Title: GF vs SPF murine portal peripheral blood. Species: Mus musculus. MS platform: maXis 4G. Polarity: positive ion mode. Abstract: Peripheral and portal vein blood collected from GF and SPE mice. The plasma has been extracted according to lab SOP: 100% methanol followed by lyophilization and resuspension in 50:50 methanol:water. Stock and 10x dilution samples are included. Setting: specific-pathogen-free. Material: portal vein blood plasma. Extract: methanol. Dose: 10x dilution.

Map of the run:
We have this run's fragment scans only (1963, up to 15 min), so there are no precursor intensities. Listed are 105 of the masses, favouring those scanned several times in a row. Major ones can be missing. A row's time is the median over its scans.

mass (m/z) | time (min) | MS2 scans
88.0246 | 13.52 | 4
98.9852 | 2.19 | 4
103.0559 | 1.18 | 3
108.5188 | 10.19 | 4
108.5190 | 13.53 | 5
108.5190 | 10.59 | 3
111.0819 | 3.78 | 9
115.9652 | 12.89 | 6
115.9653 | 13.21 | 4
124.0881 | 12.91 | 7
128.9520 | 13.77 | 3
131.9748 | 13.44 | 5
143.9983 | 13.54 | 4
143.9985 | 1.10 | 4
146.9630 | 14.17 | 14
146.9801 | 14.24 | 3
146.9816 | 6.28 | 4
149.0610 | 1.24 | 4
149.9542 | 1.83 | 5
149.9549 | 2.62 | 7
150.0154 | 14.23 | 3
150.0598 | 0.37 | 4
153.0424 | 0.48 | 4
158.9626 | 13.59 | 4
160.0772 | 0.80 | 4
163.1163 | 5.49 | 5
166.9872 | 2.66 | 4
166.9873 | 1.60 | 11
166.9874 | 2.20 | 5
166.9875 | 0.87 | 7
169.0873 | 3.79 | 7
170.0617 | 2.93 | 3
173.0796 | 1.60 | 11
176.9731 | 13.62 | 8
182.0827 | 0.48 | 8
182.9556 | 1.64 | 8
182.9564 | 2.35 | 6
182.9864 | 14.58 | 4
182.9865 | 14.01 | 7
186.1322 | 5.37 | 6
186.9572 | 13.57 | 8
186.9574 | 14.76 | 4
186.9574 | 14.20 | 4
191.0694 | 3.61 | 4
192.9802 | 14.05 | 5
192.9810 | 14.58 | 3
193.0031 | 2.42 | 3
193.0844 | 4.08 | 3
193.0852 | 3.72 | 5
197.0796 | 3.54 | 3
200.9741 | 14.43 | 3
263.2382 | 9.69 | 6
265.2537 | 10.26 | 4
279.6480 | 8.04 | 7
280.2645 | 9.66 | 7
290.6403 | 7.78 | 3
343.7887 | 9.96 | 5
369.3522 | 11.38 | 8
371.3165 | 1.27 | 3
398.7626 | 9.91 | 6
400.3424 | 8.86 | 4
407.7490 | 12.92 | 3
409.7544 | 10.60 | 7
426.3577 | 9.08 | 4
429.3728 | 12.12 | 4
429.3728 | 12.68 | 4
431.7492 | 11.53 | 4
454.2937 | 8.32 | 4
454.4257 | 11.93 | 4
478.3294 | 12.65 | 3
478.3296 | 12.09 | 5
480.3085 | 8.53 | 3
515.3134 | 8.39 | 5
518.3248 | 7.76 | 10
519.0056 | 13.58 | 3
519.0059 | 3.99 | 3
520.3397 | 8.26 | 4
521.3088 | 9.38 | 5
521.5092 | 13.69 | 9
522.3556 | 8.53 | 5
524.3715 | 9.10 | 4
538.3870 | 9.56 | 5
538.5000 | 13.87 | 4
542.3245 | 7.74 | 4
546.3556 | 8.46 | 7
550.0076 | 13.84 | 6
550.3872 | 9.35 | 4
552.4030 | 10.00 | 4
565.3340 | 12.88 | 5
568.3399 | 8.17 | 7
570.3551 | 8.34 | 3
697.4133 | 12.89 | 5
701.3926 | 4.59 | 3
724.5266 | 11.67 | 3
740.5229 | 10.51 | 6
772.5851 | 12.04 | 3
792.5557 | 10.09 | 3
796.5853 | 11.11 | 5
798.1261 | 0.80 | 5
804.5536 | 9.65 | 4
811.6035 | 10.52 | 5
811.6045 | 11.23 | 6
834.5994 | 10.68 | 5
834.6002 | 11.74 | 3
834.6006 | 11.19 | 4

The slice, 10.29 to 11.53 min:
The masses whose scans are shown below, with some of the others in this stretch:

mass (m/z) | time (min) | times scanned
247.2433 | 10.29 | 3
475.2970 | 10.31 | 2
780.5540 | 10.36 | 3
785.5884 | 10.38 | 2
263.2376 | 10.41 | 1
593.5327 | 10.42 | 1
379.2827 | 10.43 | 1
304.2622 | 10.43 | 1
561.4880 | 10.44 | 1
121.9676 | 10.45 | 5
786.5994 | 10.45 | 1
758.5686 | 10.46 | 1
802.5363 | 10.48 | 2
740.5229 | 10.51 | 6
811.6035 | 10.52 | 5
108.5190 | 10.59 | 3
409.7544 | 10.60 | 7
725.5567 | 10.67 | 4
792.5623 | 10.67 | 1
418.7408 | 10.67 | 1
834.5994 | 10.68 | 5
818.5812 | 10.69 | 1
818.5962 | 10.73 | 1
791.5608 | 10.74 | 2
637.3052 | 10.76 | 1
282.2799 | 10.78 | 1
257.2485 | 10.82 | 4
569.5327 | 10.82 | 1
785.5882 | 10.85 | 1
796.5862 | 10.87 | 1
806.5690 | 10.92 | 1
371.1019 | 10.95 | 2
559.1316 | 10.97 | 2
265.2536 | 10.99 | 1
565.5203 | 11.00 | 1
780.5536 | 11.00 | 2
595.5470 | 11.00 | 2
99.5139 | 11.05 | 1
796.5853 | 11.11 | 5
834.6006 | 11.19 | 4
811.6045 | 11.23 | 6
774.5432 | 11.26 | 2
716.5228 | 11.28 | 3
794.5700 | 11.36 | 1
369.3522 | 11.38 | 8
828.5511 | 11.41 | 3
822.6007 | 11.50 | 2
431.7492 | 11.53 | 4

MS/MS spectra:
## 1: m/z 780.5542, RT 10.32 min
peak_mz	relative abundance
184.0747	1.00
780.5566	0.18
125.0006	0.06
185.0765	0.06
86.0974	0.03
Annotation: phosphatidylcholine; PC 36:5; C44H78NO8P; [M+H]+.
Peak assignments: 780.5566 C44H79NO8P+ precursor; 184.0747 C5H15NO4P+; 125.0006 C2H6O4P+

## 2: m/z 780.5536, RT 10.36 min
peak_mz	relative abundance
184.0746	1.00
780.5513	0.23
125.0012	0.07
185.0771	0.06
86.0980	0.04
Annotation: phosphatidylcholine; PC 36:5; C44H78NO8P; [M+H]+.
Peak assignments: 780.5513 C44H79NO8P+ precursor; 184.0746 C5H15NO4P+; 125.0012 C2H6O4P+

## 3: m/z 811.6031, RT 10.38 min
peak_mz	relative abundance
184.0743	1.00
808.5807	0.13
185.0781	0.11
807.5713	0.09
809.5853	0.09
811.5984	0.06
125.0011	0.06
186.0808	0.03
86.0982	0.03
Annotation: Probably PC 38:4, C46H84NO8P, as [M+H]+. What was isolated is the M+1 isotope of that ion. Confidence 0.89.

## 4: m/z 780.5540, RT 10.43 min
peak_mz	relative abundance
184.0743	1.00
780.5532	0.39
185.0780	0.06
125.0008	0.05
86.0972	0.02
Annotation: Ion formula C42H80NNaO8P+; adduct and structure open. This ion alone may not settle the call. Confidence 0.93.

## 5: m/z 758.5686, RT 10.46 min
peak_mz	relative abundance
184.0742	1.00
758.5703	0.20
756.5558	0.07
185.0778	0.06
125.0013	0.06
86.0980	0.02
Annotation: Lipid: PC 34:2 (C42H80NO8P, [M+H]+).
Peak assignments: 758.5703 C42H81NO8P+ precursor; 184.0742 C5H15NO4P+; 125.0013 C2H6O4P+

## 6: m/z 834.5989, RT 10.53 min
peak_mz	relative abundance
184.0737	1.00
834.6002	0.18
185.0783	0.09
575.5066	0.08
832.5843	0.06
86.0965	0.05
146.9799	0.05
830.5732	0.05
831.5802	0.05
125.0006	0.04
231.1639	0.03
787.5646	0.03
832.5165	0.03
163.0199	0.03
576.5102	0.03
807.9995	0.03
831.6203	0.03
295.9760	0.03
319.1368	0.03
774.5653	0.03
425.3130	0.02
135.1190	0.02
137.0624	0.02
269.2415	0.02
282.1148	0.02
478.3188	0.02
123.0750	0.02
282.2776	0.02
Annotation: Ion formula C48H85NO8P+; adduct and structure open. Confidence 1.00.
Peak assignments: 834.6002 C48H85NO8P+ precursor; 575.5066 C37H67O4+; 125.0006 C2H6O4P+; 86.0965 C5H12N+

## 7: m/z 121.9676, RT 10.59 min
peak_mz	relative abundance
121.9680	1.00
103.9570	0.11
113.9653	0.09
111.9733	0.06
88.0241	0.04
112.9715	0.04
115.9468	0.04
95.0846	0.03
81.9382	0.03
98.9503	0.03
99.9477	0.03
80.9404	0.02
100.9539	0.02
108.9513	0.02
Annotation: Likely inorganic or metal-containing ion. Confidence 0.65.

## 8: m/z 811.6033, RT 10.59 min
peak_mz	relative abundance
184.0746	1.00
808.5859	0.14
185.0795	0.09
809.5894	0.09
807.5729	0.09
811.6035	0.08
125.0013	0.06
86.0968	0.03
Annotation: Probably PC 38:4, C46H84NO8P, as [M+H]+. What was isolated is the M+1 isotope of that ion. Confidence 0.86.

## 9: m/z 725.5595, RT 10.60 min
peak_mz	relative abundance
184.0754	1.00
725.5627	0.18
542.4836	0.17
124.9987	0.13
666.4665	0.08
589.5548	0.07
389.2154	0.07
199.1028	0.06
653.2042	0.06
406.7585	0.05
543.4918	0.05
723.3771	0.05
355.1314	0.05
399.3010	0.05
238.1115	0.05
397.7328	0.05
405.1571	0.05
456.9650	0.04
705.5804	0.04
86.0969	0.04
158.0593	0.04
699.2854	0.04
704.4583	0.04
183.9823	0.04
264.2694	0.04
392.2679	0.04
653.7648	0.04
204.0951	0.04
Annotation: C41H78N2O6P+; most likely C41H77N2O6P as [M+H]+. No structure assigned. Confidence 0.79.
Peak assignments: 725.5627 C41H78N2O6P+ precursor; 399.3010 C18H44N2O5P+; 264.2694 C18H34N+; 184.0754 C5H15NO4P+; 158.0593 C3H13NO4P+; 124.9987 C4HN2O3+; 86.0969 C5H12N+

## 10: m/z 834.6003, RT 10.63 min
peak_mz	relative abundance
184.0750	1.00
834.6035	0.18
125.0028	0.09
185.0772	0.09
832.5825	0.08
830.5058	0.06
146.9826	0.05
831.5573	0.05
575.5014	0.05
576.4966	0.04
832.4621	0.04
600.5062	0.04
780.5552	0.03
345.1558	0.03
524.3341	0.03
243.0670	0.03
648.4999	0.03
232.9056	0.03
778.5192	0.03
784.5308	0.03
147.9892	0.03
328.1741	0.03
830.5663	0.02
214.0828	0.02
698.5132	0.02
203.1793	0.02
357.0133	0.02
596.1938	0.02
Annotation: [M+H]+ of PC 40:6, C48H84NO8P. Confidence 0.91.
Peak assignments: 834.6035 C48H85NO8P+ precursor; 184.0750 C5H15NO4P+

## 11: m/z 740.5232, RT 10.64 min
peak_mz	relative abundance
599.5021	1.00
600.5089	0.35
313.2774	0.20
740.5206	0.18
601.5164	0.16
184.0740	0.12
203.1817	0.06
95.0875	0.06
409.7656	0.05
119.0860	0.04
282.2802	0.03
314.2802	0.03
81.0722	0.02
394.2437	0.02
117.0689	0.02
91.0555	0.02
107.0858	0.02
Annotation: Ion formula C41H75NO8P+; adduct and structure open. Confidence 1.00. Likely class: Glycerophospholipids.
Peak assignments: 740.5206 C41H75NO8P+ precursor; 313.2774 C19H37O3+; 203.1817 C15H23+; 184.0740 C5H15NO4P+

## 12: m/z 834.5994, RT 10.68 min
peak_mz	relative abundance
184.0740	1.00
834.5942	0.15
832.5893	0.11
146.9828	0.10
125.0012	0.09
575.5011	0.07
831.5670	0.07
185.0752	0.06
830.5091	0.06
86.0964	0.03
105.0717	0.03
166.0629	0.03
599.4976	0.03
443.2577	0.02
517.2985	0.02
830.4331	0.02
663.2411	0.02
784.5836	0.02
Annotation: [M+H]+ of PC 40:6, C48H84NO8P. Confidence 0.92.
Peak assignments: 184.0740 C5H15NO4P+; 125.0012 C2H6O4P+

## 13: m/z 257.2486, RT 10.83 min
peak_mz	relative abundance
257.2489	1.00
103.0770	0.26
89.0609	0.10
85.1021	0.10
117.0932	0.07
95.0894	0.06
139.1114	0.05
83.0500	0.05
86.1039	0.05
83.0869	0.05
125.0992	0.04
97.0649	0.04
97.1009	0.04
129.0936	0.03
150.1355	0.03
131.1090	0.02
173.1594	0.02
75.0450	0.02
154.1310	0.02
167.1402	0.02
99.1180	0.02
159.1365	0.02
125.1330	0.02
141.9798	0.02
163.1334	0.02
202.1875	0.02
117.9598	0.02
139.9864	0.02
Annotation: Ion formula C16H33O2+; adduct and structure open. Confidence 0.97.
Peak assignments: 257.2489 C16H33O2+ precursor; 125.1330 C9H17+; 103.0770 C5H11O2+; 99.1180 C7H15+; 97.0649 C6H9O+; 85.1021 C6H13+; 83.0869 C6H11+; 83.0500 C5H7O+; 75.0450 C3H7O2+

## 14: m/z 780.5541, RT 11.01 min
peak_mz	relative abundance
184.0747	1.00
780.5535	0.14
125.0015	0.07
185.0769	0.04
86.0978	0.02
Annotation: phosphatidylcholine; PC 36:5; C44H78NO8P; [M+H]+.
Peak assignments: 780.5535 C44H79NO8P+ precursor; 184.0747 C5H15NO4P+; 125.0015 C2H6O4P+

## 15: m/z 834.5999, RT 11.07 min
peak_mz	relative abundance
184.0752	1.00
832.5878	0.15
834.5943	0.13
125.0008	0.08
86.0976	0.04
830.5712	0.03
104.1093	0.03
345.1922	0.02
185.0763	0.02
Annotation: Fragments are those of a phosphatidylcholine. Mass fits PC 40:6, C48H84NO8P, as [M+H]+.
Peak assignments: 184.0752 C5H15NO4P+; 125.0008 C2H6O4P+

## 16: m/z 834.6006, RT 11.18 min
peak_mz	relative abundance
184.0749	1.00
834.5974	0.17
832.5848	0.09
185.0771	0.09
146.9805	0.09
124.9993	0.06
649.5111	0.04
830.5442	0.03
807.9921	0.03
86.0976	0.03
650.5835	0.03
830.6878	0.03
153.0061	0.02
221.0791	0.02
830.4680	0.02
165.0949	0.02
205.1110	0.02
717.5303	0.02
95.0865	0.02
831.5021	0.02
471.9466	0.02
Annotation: [M+H]+ of PC 40:6, C48H84NO8P. Confidence 0.92.
Peak assignments: 834.5974 C48H85NO8P+ precursor; 184.0749 C5H15NO4P+

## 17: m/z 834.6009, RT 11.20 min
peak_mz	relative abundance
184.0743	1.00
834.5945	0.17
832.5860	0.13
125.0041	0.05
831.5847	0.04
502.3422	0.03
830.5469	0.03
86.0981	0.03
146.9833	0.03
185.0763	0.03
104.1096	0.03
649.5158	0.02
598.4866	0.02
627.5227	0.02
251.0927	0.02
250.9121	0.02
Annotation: [M+H]+ of PC 40:6, C48H84NO8P. Confidence 0.93.
Peak assignments: 184.0743 C5H15NO4P+

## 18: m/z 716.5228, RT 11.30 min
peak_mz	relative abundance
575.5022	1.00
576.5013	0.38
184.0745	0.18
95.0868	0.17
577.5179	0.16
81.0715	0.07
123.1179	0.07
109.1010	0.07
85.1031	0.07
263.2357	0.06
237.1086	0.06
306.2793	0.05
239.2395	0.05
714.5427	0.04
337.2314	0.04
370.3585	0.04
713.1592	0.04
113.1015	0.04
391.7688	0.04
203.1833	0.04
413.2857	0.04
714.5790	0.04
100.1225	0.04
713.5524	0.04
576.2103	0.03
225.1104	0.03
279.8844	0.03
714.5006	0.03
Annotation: Ion formula C39H75NO8P+; adduct and structure open. Confidence 1.00.
Peak assignments: 576.5013 C36H66NO4+; 239.2395 C16H31O+; 184.0745 C5H15NO4P+; 123.1179 C9H15+; 95.0868 C7H11+; 81.0715 C6H9+

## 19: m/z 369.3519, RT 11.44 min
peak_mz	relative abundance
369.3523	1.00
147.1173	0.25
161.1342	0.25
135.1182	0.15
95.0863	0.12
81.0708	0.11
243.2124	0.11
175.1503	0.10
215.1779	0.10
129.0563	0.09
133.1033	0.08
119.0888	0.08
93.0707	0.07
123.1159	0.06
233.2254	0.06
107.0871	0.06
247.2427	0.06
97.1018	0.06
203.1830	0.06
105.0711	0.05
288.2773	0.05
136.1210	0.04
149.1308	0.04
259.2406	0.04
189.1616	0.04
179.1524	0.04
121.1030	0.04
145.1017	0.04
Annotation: Ion formula C27H45+; adduct and structure open. Confidence 1.00.
Peak assignments: 369.3523 C27H45+ precursor; 243.2124 C18H27+; 175.1503 C13H19+; 161.1342 C12H17+; 147.1173 C11H15+; 145.1017 C11H13+; 135.1182 C10H15+; 121.1030 C9H13+; 107.0871 C8H11+; 105.0711 C8H9+; 97.1018 C7H13+; 95.0863 C7H11+; 93.0707 C7H9+; 81.0708 C6H9+

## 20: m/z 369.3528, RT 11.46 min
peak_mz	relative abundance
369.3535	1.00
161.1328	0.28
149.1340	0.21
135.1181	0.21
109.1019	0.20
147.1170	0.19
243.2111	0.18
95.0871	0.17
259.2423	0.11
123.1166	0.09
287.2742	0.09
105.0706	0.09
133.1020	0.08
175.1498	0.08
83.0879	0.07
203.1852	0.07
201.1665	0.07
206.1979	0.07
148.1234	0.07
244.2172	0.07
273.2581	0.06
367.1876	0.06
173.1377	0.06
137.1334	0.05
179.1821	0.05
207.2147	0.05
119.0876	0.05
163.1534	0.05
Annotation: Ion formula C27H45+; adduct and structure open. Confidence 1.00.
Peak assignments: 369.3535 C27H45+ precursor; 287.2742 C21H35+; 175.1498 C13H19+; 161.1328 C12H17+; 149.1340 C11H17+; 147.1170 C11H15+; 137.1334 C10H17+; 135.1181 C10H15+; 133.1020 C10H13+; 109.1019 C8H13+; 105.0706 C8H9+; 95.0871 C7H11+

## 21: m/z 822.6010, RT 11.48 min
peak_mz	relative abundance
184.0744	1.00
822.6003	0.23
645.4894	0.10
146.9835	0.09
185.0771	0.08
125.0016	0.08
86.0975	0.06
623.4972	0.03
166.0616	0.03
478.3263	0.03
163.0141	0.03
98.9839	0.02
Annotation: Best ion formula, uncertain: C47H85NO8P+.
Peak assignments: 822.6003 C47H85NO8P+ precursor; 645.4894 C36H70O7P+; 184.0744 C5H15NO4P+; 125.0016 C2H6O4P+; 86.0975 C5H12N+

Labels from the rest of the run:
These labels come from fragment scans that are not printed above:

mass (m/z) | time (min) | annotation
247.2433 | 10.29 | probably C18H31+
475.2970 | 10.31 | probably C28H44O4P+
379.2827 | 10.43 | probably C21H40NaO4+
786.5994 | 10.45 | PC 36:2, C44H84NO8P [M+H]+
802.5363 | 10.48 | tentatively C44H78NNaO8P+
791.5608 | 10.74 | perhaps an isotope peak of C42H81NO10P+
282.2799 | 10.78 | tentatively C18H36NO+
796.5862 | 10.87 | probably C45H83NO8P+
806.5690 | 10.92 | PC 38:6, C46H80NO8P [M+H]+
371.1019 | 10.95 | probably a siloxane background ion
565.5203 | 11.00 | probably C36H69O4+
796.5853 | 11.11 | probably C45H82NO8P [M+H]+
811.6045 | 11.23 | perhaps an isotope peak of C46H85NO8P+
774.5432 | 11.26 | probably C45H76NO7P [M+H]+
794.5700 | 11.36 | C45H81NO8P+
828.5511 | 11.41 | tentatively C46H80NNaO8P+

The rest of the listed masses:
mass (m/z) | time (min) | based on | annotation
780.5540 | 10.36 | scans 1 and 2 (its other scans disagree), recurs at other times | PC 36:5, C44H78NO8P [M+H]+ (perhaps background, or a peak's tail)
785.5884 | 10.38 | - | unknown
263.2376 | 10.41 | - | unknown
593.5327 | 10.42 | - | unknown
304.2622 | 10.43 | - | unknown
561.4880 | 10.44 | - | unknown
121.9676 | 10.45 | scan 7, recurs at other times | probably an inorganic or metal-containing ion (perhaps background, or a peak's tail)
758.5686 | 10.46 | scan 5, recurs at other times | PC 34:2, C42H80NO8P [M+H]+ (perhaps background, or a peak's tail)
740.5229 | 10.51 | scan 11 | C41H75NO8P+
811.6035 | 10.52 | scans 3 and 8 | perhaps an isotope peak of C46H85NO8P+
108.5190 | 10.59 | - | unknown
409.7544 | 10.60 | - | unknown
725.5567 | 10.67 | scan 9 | probably C41H77N2O6P [M+H]+
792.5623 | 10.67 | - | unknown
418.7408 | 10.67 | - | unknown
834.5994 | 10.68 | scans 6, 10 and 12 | PC 40:6, C48H84NO8P [M+H]+
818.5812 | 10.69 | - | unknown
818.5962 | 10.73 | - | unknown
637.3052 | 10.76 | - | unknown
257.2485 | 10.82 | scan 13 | C16H33O2+
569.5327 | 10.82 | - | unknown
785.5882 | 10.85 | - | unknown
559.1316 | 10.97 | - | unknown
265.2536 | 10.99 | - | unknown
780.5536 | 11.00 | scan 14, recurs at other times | PC 36:5, C44H78NO8P [M+H]+ (perhaps background, or a peak's tail)
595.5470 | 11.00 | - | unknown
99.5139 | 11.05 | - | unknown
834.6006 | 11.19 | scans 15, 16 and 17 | PC 40:6, C48H84NO8P [M+H]+
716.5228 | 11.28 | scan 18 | C39H75NO8P+
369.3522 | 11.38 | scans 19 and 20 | C27H45+
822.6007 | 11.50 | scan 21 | tentatively C47H85NO8P+
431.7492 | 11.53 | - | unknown